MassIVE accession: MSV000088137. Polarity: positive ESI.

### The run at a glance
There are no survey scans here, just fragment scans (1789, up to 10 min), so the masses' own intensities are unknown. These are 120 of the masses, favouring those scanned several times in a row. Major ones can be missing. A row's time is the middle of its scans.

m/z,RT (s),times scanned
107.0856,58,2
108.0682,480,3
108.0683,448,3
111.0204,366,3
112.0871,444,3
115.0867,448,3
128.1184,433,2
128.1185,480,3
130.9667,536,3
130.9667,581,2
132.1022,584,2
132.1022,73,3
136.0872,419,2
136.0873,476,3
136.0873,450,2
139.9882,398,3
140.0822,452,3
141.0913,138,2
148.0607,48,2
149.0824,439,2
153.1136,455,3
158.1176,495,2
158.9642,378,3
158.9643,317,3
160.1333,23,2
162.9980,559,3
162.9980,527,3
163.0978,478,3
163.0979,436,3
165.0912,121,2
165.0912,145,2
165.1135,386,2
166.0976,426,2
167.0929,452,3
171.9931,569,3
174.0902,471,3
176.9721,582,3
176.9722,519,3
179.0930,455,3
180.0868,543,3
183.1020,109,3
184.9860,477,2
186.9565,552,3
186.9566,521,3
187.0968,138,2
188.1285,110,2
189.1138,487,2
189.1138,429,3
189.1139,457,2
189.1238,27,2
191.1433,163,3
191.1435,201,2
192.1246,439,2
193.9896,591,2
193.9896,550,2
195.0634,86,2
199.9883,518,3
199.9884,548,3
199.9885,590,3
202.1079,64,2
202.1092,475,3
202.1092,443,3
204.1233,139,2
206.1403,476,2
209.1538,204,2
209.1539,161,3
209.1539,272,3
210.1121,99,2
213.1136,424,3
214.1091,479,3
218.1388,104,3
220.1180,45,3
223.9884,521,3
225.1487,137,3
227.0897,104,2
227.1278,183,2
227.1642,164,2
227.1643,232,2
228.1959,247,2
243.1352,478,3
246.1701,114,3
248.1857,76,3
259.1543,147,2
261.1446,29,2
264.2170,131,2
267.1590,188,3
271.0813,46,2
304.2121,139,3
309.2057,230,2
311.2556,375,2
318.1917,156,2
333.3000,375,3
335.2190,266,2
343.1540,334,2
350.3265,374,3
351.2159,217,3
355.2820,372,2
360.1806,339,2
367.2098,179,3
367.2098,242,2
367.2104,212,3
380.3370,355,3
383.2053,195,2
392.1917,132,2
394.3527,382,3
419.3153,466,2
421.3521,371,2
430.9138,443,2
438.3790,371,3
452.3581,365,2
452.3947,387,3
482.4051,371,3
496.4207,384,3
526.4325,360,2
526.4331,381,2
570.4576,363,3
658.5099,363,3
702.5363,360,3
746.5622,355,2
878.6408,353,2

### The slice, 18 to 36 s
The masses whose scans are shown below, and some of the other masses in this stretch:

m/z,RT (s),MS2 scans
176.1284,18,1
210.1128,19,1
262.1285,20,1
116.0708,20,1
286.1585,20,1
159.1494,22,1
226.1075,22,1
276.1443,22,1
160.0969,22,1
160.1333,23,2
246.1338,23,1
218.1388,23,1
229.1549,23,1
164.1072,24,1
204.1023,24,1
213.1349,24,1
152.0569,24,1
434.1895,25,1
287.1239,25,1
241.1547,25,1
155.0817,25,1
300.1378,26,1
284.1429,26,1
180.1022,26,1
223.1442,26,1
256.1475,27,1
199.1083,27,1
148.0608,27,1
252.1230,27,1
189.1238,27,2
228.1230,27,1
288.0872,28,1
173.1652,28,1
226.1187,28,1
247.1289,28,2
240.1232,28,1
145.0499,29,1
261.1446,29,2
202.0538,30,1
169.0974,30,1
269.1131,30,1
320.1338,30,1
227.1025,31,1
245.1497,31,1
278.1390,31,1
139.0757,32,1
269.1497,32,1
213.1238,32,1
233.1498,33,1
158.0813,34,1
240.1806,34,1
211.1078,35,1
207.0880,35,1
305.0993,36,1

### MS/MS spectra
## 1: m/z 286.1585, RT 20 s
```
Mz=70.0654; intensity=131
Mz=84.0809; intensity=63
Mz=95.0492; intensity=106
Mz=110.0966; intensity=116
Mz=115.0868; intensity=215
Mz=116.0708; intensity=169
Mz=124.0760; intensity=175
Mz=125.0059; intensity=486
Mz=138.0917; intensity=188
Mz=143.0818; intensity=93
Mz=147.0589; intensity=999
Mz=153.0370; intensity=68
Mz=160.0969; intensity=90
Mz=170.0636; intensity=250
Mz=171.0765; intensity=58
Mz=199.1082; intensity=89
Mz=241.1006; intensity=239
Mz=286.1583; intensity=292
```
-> Ion C13H24N3O2S+, likely [M+H]+ of C13H23N3O2S; structure open. This scan alone may not settle the call. Estimated probability 0.91.
Ranked candidates for C13H23N3O2S [M+H]+: CNC(C=O)NCCSCc1ccc(CN(C)C)o1, p=7%; CN(C)Cc1ccc(CSCCNC(=O)N(C)C)o1 (in silico), p=6%; not listed, p=87%
Peak assignments: 70.0654 = C4H8N+; 84.0809 = C5H10N+; 95.0492 = C6H7O+; 110.0966 = C7H12N+; 115.0868 = C5H11N2O+; 116.0708 = C5H10NO2+; 124.0760 = C7H10NO+; 125.0059 = C6H5OS+; 138.0917 = C8H12NO+; 143.0818 = C6H11N2O2+; 147.0589 = C5H11N2OS+; 153.0370 = C8H9OS+; 170.0636 = C8H12NOS+; 241.1006 = C11H17N2O2S+ (loss of C2H7N); 286.1583 = precursor

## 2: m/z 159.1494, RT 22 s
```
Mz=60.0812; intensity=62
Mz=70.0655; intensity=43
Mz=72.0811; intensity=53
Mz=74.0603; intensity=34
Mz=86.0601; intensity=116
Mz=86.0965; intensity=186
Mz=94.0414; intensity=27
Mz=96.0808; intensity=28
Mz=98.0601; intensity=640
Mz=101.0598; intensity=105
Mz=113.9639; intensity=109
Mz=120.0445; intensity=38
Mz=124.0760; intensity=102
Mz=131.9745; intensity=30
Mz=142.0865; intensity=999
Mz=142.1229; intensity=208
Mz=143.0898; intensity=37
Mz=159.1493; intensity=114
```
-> Ion C8H19N2O+, likely [M+H]+ of C8H18N2O; structure open. Much of the strong signal is not assigned to this ion.

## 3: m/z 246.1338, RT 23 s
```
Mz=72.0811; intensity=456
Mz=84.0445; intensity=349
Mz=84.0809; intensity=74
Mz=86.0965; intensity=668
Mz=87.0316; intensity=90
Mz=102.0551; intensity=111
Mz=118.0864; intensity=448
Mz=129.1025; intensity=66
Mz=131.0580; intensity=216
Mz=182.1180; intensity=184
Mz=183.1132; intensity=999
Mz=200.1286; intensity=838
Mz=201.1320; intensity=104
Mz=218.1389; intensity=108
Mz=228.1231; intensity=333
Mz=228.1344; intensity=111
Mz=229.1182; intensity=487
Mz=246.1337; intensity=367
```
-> Composition C11H20NO5+; not identified further. Estimated probability 0.95. Class: Carboxylic acids and derivatives.
Peak assignments: 72.0811 = C4H10N+; 84.0445 = C4H6NO+; 84.0809 = C5H10N+; 86.0965 = C5H12N+; 102.0551 = C4H8NO2+; 118.0864 = C5H12NO2+; 182.1180 = C10H16NO2+ (loss of CH2O2 + H2O); 200.1286 = C10H18NO3+ (loss of CH2O2); 218.1389 = C10H20NO4+ (loss of CO); 228.1231 = C11H18NO4+ (loss of H2O); 246.1337 = precursor

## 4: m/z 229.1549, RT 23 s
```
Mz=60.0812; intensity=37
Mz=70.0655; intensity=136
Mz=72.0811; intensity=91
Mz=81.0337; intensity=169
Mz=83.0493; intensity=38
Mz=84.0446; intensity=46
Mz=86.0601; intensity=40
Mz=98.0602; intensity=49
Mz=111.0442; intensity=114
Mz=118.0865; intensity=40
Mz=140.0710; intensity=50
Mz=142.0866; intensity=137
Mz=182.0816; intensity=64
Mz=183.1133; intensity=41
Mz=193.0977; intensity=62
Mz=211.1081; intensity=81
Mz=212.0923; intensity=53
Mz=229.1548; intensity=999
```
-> Tentative composition C11H21N2O3+. Estimated probability 0.61.
Peak assignments: 60.0812 = C3H10N+; 70.0655 = C4H8N+; 72.0811 = C4H10N+; 81.0337 = C5H5O+; 83.0493 = C5H7O+; 84.0446 = C4H6NO+; 86.0601 = C4H8NO+; 98.0602 = C5H8NO+; 111.0442 = C6H7O2+; 118.0865 = C5H12NO2+; 140.0710 = C7H10NO2+ (loss of C4H11NO); 142.0866 = C7H12NO2+ (loss of C4H9NO); 183.1133 = C9H15N2O2+ (loss of C2H6O); 229.1548 = precursor

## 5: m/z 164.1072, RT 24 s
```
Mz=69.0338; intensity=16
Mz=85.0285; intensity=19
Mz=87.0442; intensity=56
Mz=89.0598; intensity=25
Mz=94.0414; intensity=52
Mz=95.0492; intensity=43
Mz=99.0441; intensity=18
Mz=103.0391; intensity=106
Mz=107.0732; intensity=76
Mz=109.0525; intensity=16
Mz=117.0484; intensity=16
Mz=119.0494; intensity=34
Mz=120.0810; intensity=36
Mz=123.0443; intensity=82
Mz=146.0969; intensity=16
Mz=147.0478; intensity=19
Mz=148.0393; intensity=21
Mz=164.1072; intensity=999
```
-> Ion C10H14NO+, likely [M+H]+ of C10H13NO; structure open.

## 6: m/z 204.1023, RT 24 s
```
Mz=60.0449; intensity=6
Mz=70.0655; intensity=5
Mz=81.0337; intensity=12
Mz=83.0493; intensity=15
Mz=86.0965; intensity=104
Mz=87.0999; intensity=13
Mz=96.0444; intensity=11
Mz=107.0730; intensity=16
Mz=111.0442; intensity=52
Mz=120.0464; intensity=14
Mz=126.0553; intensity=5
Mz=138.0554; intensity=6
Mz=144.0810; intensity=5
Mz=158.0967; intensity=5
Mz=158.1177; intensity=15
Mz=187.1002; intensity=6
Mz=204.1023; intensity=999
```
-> Tentative composition C12H14NO2+.

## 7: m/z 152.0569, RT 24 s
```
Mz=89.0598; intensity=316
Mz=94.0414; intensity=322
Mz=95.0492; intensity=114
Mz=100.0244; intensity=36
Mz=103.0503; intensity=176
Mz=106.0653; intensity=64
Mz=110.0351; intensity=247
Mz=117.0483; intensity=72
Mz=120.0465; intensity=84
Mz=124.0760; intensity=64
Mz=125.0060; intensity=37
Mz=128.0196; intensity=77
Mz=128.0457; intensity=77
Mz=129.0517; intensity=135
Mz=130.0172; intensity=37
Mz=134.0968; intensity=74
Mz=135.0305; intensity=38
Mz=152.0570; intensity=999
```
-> Composition C5H6N5O+; not identified further. This scan alone may not settle the call.

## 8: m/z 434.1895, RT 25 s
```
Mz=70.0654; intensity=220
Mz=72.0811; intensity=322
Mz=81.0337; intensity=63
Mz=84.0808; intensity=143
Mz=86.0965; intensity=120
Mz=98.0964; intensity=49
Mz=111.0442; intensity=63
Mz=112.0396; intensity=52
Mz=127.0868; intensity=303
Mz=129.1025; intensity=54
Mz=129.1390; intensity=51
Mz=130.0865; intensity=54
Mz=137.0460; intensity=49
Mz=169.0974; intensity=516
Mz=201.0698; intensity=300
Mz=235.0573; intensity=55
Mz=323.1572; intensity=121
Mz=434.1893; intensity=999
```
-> Ion C17H32N5O4S2+, likely [M+H]+ of C17H31N5O4S2; structure open. Estimated probability 0.83.
Peak assignments: 70.0654 = C4H8N+; 72.0811 = C4H10N+; 81.0337 = C5H5O+; 84.0808 = C5H10N+; 86.0965 = C5H12N+; 98.0964 = C6H12N+; 111.0442 = C6H7O2+; 112.0396 = C5H6NO2+; 127.0868 = C6H11N2O+; 129.1025 = C6H13N2O+; 129.1390 = C7H17N2+; 130.0865 = C6H12NO2+; 169.0974 = C8H13N2O2+; 323.1572 = C12H27N4O2S2+; 434.1893 = precursor

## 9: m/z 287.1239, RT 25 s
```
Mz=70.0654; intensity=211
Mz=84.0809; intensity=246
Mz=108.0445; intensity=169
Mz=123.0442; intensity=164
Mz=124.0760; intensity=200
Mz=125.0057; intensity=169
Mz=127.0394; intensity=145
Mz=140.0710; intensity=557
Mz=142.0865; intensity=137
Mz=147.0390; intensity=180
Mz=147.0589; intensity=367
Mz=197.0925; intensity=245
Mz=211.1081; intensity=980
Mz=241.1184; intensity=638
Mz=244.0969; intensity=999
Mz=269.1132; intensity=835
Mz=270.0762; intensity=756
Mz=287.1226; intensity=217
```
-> Ion C12H19N2O6+, likely [M+H]+ of C12H18N2O6; structure open. Estimated probability 0.79. Class: Carboxylic acids and derivatives.
Peak assignments: 70.0654 = C4H8N+; 84.0809 = C5H10N+; 108.0445 = C6H6NO+; 123.0442 = C7H7O2+; 124.0760 = C7H10NO+; 127.0394 = C6H7O3+; 140.0710 = C7H10NO2+; 142.0865 = C7H12NO2+; 197.0925 = C9H13N2O3+ (loss of C3H6O3); 211.1081 = C10H15N2O3+ (loss of C2H4O3); 241.1184 = C11H17N2O4+ (loss of CH2O2); 269.1132 = C12H17N2O5+ (loss of H2O); 287.1226 = precursor

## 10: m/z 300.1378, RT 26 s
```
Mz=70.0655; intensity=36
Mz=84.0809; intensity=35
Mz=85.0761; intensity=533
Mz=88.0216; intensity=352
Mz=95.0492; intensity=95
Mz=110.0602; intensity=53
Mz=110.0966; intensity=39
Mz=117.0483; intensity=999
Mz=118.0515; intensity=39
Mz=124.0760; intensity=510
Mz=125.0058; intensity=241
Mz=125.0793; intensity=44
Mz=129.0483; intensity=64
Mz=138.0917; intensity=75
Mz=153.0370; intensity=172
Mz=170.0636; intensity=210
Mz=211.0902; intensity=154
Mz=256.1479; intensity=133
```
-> Ion C13H22N3O3S+, likely [M+H]+ of C13H21N3O3S; structure open. Estimated probability 0.86.
Peak assignments: 85.0761 = C4H9N2+; 88.0216 = C3H6NS+; 95.0492 = C6H7O+; 110.0602 = C6H8NO+; 117.0483 = C4H9N2S+; 124.0760 = C7H10NO+; 125.0058 = C6H5OS+; 129.0483 = C5H9N2S+; 138.0917 = C8H12NO+; 153.0370 = C8H9OS+; 170.0636 = C8H12NOS+; 211.0902 = C10H15N2OS+ (loss of C3H7NO2); 256.1479 = C12H22N3OS+ (loss of CO2)

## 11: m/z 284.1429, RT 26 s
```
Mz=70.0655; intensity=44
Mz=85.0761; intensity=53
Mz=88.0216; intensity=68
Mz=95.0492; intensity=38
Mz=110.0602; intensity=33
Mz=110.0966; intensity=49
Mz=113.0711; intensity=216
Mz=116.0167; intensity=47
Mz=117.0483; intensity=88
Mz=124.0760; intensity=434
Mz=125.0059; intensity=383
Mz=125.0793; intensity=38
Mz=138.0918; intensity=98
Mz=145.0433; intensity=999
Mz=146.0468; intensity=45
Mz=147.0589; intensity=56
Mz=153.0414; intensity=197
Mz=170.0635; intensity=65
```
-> Ion C13H22N3O2S+, likely [M+H]+ of C13H21N3O2S; structure open. Estimated probability 0.77.
Peak assignments: 70.0655 = C4H8N+; 85.0761 = C4H9N2+; 88.0216 = C3H6NS+; 110.0966 = C7H12N+; 113.0711 = C5H9N2O+; 116.0167 = C4H6NOS+; 117.0483 = C4H9N2S+; 124.0760 = C7H10NO+; 125.0059 = C6H5OS+; 138.0918 = C8H12NO+; 145.0433 = C5H9N2OS+; 147.0589 = C5H11N2OS+; 170.0635 = C8H12NOS+

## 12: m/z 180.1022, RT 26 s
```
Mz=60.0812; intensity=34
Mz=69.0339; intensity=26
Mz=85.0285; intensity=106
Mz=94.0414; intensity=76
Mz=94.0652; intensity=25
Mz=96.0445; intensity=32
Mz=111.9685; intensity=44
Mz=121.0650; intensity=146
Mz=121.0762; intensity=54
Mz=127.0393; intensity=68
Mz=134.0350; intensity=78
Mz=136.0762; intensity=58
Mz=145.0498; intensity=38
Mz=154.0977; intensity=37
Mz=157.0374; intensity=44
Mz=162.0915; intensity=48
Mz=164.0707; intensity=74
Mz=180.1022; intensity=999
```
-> Losses from the precursor: H2O to 162.0915. By mass alone: 136.0762 C8H10NO+, 121.0762 C7H9N2+, 121.0650 C8H9O+, 96.0445 C5H6NO+, 94.0652 C6H8N+, 85.0285 C4H5O2+, 69.0339 C4H5O+, 60.0812 C3H10N+. Commonly read as 136.0762 (tyrosine immonium), 85.0285 (the acylcarnitine marker), though other structures fit.

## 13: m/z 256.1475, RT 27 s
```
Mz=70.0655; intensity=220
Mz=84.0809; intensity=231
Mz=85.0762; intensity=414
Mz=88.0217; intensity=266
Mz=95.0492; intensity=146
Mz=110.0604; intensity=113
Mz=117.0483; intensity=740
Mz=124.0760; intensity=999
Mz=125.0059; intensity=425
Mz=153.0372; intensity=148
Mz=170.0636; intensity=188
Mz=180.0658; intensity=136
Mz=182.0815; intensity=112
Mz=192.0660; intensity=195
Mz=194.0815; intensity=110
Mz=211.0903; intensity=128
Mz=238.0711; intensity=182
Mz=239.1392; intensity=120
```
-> Ion C12H22N3OS+, likely [M+H]+ of C12H21N3OS; structure open. Estimated probability 0.87.
Peak assignments: 70.0655 = C4H8N+; 84.0809 = C5H10N+; 85.0762 = C4H9N2+; 88.0217 = C3H6NS+; 95.0492 = C6H7O+; 110.0604 = C6H8NO+; 117.0483 = C4H9N2S+; 124.0760 = C7H10NO+; 125.0059 = C6H5OS+; 153.0372 = C8H9OS+; 170.0636 = C8H12NOS+ (loss of C4H10N2); 211.0903 = C10H15N2OS+ (loss of C2H7N)

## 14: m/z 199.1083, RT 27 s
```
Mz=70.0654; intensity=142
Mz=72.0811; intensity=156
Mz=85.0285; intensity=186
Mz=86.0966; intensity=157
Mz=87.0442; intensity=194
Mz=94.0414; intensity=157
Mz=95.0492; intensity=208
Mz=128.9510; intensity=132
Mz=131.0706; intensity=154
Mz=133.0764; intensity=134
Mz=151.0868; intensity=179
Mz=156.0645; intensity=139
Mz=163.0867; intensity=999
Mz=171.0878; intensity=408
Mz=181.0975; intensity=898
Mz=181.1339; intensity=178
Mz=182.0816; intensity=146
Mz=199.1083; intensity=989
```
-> Ion C9H15N2O3+, likely [M+H]+ of C9H14N2O3; structure open. Estimated probability 0.87.
Ranked candidates for C9H14N2O3 [M+H]+: 2-Methyl-3-(2',3',4'-trihydroxybutyl)pyrazine, Cc1nccnc1CC(O)C(O)CO, p=8%; 4-(6-methylpyrazin-2-yl)butane-1,2,3-triol, Cc1cncc(CC(O)C(O)CO)n1, p=4%; not listed, p=88%
Peak assignments: 70.0654 = C4H8N+; 72.0811 = C4H10N+; 85.0285 = C4H5O2+; 86.0966 = C5H12N+; 87.0442 = C4H7O2+; 94.0414 = C6H6O+•; 95.0492 = C6H7O+; 131.0706 = C6H11O3+ (loss of C3H4N2); 133.0764 = C8H9N2+; 151.0868 = C8H11N2O+ (loss of CH4O2); 163.0867 = C9H11N2O+ (loss of 2 H2O); 181.0975 = C9H13N2O2+ (loss of H2O); 182.0816 = C9H12NO3+ (loss of NH3); 199.1083 = precursor

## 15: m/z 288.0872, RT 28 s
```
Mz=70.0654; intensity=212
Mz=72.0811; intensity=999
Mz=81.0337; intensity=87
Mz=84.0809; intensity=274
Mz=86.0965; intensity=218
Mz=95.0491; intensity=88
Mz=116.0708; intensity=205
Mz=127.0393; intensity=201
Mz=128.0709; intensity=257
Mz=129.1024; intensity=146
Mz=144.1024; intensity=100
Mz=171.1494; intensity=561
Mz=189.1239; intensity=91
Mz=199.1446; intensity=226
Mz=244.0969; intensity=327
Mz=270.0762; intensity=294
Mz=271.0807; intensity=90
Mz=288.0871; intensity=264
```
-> Tentative composition C15H14NO5+. This scan alone may not settle the call.

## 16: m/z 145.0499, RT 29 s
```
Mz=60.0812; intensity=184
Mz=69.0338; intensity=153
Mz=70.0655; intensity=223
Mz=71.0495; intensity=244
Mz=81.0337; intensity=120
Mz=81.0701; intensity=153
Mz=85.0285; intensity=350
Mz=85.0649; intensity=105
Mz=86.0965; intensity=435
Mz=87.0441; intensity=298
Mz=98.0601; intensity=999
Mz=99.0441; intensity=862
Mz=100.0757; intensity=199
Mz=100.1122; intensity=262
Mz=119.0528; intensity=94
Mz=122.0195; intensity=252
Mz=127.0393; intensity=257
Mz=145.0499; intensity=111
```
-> Losses from the precursor: H2O to 127.0393, CH2O2 to 99.0441, C2H4O2 to 85.0285, C2H2O3 to 71.0495. By mass alone: 127.0393 C6H7O3+, 99.0441 C5H7O2+, 87.0441 C4H7O2+, 85.0649 C5H9O+, 85.0285 C4H5O2+, 81.0337 C5H5O+, 71.0495 C4H7O+, 69.0338 C4H5O+. Commonly read as 85.0285 (the acylcarnitine marker), though other structures fit.

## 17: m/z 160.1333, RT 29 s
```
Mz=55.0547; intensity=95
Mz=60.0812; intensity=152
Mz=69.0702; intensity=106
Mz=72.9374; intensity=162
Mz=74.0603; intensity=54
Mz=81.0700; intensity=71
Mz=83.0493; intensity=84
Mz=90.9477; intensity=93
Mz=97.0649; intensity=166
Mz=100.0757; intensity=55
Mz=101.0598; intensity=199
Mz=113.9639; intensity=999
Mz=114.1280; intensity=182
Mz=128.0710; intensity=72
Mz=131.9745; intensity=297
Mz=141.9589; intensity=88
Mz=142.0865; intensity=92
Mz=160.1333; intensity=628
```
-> Tentative composition C8H18NO2+.

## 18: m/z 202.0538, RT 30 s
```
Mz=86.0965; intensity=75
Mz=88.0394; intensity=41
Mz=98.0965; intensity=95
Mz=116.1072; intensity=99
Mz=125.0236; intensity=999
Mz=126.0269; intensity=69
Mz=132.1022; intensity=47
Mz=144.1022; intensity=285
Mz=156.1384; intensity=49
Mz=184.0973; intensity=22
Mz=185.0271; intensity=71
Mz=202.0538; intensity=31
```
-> By mass alone: 125.0236 C6H5O3+, 98.0965 C6H12N+. Tentative formulas, best first: C8H12NO3S+ 0.32.

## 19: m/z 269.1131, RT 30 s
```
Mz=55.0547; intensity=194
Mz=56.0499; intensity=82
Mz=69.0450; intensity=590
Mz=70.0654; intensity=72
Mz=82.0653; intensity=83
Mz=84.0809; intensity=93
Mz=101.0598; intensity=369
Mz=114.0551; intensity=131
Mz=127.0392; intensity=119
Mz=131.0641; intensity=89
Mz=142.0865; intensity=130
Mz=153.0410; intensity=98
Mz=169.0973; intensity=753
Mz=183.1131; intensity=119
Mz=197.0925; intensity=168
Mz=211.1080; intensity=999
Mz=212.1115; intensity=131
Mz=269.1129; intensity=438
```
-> Likely Ser-Tyr, NC(CO)C(=O)NC(Cc1ccc(O)cc1)C(=O)O or a close isomer (C12H16N2O5, [M+H]+). Estimated probability 0.73. Class: Carboxylic acids and derivatives. This scan alone may not settle the call.
Ranked candidates for C12H16N2O5 [M+H]+: Ser-Tyr, NC(CO)C(=O)NC(Cc1ccc(O)cc1)C(=O)O, p=27%; not listed, p=73%
Peak assignments: 55.0547 = C4H7+; 56.0499 = C3H6N+; 69.0450 = C3H5N2+; 70.0654 = C4H8N+; 82.0653 = C5H8N+; 84.0809 = C5H10N+; 101.0598 = C5H9O2+; 114.0551 = C5H8NO2+; 127.0392 = C6H7O3+; 142.0865 = C7H12NO2+; 169.0973 = C8H13N2O2+; 183.1131 = C9H15N2O2+ (loss of C3H2O3); 197.0925 = C9H13N2O3+ (loss of C3H4O2); 211.1080 = C10H15N2O3+ (loss of C2H2O2); 269.1129 = precursor

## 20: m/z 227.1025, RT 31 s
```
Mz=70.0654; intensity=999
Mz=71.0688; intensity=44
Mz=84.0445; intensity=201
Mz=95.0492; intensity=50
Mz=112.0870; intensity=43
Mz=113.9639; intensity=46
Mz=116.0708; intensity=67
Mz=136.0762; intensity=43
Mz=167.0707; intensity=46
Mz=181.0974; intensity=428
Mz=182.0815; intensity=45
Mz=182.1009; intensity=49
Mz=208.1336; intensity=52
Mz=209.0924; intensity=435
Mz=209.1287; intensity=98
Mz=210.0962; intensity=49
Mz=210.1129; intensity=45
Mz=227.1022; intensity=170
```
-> Likely Cyclo(Pro-Glu), O=C(O)CCC1NC(=O)C2CCCN2C1=O or a close isomer (C10H14N2O4, [M+H]+). Estimated probability 0.73.
Peak assignments: 70.0654 = C4H8N+; 84.0445 = C4H6NO+; 95.0492 = C6H7O+; 116.0708 = C5H10NO2+; 136.0762 = C8H10NO+ (loss of C2H5NO3); 167.0707 = C9H11O3+ (loss of CH4N2O); 181.0974 = C9H13N2O2+ (loss of CH2O2); 182.0815 = C9H12NO3+ (loss of CH3NO); 209.0924 = C10H13N2O3+ (loss of H2O); 227.1022 = precursor

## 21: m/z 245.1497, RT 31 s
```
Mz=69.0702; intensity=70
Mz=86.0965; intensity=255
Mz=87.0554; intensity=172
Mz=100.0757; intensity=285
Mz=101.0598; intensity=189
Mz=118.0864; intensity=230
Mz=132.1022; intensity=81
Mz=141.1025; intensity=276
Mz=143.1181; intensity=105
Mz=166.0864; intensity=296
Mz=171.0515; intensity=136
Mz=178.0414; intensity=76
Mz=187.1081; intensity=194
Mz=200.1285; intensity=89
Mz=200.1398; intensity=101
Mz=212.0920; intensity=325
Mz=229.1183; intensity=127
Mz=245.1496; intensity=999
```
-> Composition C11H21N2O4+; not identified further. Estimated probability 0.99. Class: Carboxylic acids and derivatives.
Peak assignments: 69.0702 = C5H9+; 86.0965 = C5H12N+; 87.0554 = C3H7N2O+; 100.0757 = C5H10NO+; 101.0598 = C5H9O2+; 118.0864 = C5H12NO2+; 132.1022 = C6H14NO2+; 141.1025 = C7H13N2O+; 143.1181 = C7H15N2O+; 166.0864 = C9H12NO2+; 187.1081 = C8H15N2O3+ (loss of C3H6O); 200.1285 = C10H18NO3+ (loss of CH3NO); 229.1183 = C10H17N2O4+ (loss of CH4); 245.1496 = precursor

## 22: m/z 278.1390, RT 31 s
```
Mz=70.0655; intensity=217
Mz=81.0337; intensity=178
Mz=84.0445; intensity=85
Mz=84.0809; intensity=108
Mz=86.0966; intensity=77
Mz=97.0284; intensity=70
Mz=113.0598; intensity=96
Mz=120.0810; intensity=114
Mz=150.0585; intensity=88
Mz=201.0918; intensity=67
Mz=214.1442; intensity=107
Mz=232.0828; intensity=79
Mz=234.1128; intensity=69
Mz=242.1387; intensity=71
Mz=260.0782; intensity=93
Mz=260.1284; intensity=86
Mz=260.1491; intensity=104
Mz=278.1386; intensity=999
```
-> Ion C15H20NO4+, likely [M+H]+ of C15H19NO4; structure open. Estimated probability 0.85. Class: Carboxylic acids and derivatives. This scan alone may not settle the call.
Peak assignments: 70.0655 = C4H8N+; 81.0337 = C5H5O+; 84.0445 = C4H6NO+; 84.0809 = C5H10N+; 86.0966 = C5H12N+; 97.0284 = C5H5O2+; 113.0598 = C6H9O2+; 120.0810 = C8H10N+; 201.0918 = C13H13O2+ (loss of C2H7NO2); 234.1128 = C13H16NO3+ (loss of C2H4O); 260.1284 = C15H18NO3+ (loss of H2O); 278.1386 = precursor

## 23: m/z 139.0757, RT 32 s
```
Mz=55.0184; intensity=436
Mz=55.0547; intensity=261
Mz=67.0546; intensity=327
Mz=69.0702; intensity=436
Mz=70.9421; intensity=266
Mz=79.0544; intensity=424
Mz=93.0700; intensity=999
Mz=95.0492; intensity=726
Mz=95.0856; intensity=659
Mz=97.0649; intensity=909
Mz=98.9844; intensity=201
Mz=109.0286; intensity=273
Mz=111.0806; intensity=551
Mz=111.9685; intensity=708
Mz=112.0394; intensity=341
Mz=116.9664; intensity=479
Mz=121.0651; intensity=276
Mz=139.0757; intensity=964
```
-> Losses from the precursor: CO to 111.0806, C2H2O to 97.0649, CO2 to 95.0856, CH2O2 to 93.0700. By mass alone: 121.0651 C8H9O+, 111.0806 C7H11O+, 109.0286 C6H5O2+, 97.0649 C6H9O+, 95.0856 C7H11+, 95.0492 C6H7O+, 93.0700 C7H9+, 79.0544 C6H7+, 69.0702 C5H9+, 67.0546 C5H7+, 55.0547 C4H7+, 55.0184 C3H3O+.

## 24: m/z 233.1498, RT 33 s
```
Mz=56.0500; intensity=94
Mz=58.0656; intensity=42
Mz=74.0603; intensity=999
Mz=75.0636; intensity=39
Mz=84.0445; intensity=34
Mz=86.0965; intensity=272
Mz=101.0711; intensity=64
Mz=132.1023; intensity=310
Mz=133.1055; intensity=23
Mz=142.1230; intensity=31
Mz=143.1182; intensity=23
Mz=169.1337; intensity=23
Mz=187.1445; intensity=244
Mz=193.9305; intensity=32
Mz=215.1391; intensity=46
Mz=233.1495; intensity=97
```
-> Ion C10H21N2O4+, likely [M+H]+ of C10H20N2O4; structure open. Estimated probability 0.98. Class: Carboxylic acids and derivatives.
Peak assignments: 56.0500 = C3H6N+; 58.0656 = C3H8N+; 74.0603 = C3H8NO+; 86.0965 = C5H12N+; 101.0711 = C4H9N2O+; 132.1023 = C6H14NO2+; 187.1445 = C9H19N2O2+ (loss of CH2O2); 215.1391 = C10H19N2O3+ (loss of H2O); 233.1495 = precursor

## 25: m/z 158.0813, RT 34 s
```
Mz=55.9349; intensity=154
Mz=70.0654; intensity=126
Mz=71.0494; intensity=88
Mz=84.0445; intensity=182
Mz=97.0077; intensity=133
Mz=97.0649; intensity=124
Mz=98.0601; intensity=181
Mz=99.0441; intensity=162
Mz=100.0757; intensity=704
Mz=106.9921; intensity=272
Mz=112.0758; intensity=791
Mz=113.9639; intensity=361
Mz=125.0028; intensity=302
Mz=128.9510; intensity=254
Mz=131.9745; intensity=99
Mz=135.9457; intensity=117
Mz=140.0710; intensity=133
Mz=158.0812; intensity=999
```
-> Ion C7H12NO3+, likely [M+H]+ of C7H11NO3; structure open. Estimated probability 0.78.
Ranked candidates for C7H11NO3 [M+H]+: N-acetylproline, CC(=O)N1CCCC1C(=O)O, p=14%; not listed, p=86%
Peak assignments: 70.0654 = C4H8N+ (loss of C3H4O3); 71.0494 = C4H7O+ (loss of C3H5NO2); 84.0445 = C4H6NO+ (loss of C3H6O2); 97.0649 = C6H9O+ (loss of CH3NO2); 98.0601 = C5H8NO+ (loss of C2H4O2); 99.0441 = C5H7O2+ (loss of C2H5NO); 100.0757 = C5H10NO+ (loss of C2H2O2); 112.0758 = C6H10NO+ (loss of CH2O2); 140.0710 = C7H10NO2+ (loss of H2O); 158.0812 = precursor

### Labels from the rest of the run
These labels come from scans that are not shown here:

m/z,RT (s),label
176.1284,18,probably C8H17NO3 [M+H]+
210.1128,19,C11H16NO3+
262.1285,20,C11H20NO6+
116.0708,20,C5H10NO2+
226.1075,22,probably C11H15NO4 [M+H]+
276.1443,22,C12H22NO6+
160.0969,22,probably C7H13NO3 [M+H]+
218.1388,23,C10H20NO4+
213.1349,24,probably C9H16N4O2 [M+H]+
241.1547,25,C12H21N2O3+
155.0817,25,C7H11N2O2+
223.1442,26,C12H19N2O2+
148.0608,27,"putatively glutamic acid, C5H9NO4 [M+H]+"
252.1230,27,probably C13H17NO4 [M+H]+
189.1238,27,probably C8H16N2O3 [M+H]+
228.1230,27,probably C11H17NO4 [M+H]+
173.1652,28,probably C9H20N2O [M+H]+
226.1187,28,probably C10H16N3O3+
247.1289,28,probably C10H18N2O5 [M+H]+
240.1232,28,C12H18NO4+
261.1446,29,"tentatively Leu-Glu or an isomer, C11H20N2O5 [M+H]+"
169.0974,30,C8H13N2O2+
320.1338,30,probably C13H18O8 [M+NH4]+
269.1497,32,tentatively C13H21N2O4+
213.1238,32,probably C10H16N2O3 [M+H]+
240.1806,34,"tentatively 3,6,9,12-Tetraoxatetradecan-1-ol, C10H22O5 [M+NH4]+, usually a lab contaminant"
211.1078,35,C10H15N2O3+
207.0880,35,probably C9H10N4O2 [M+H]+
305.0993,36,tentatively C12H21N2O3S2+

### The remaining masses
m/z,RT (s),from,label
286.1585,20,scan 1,probably C13H23N3O2S [M+H]+
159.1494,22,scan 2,probably C8H18N2O [M+H]+ (the spectrum may be mixed)
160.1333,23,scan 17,tentatively C8H18NO2+
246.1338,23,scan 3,C11H20NO5+
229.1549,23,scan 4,tentatively C11H21N2O3+
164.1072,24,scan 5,probably C10H13NO [M+H]+
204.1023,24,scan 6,tentatively C12H14NO2+
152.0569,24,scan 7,probably C5H6N5O+
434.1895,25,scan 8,probably C17H31N5O4S2 [M+H]+
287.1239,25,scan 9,probably C12H18N2O6 [M+H]+
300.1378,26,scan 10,probably C13H21N3O3S [M+H]+
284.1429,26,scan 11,probably C13H21N3O2S [M+H]+
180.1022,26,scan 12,unknown
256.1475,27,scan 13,probably C12H21N3OS [M+H]+
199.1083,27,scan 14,probably C9H14N2O3 [M+H]+
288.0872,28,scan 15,tentatively C15H14NO5+
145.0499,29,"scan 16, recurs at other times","unknown (perhaps background, or a peak's tail)"
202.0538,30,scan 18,unknown
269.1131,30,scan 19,"likely Ser-Tyr or an isomer, C12H16N2O5 [M+H]+"
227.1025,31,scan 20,"likely Cyclo(Pro-Glu) or an isomer, C10H14N2O4 [M+H]+"
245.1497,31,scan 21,C11H21N2O4+
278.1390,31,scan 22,probably C15H19NO4 [M+H]+
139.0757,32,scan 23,unknown
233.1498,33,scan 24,probably C10H20N2O4 [M+H]+
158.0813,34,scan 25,probably C7H11NO3 [M+H]+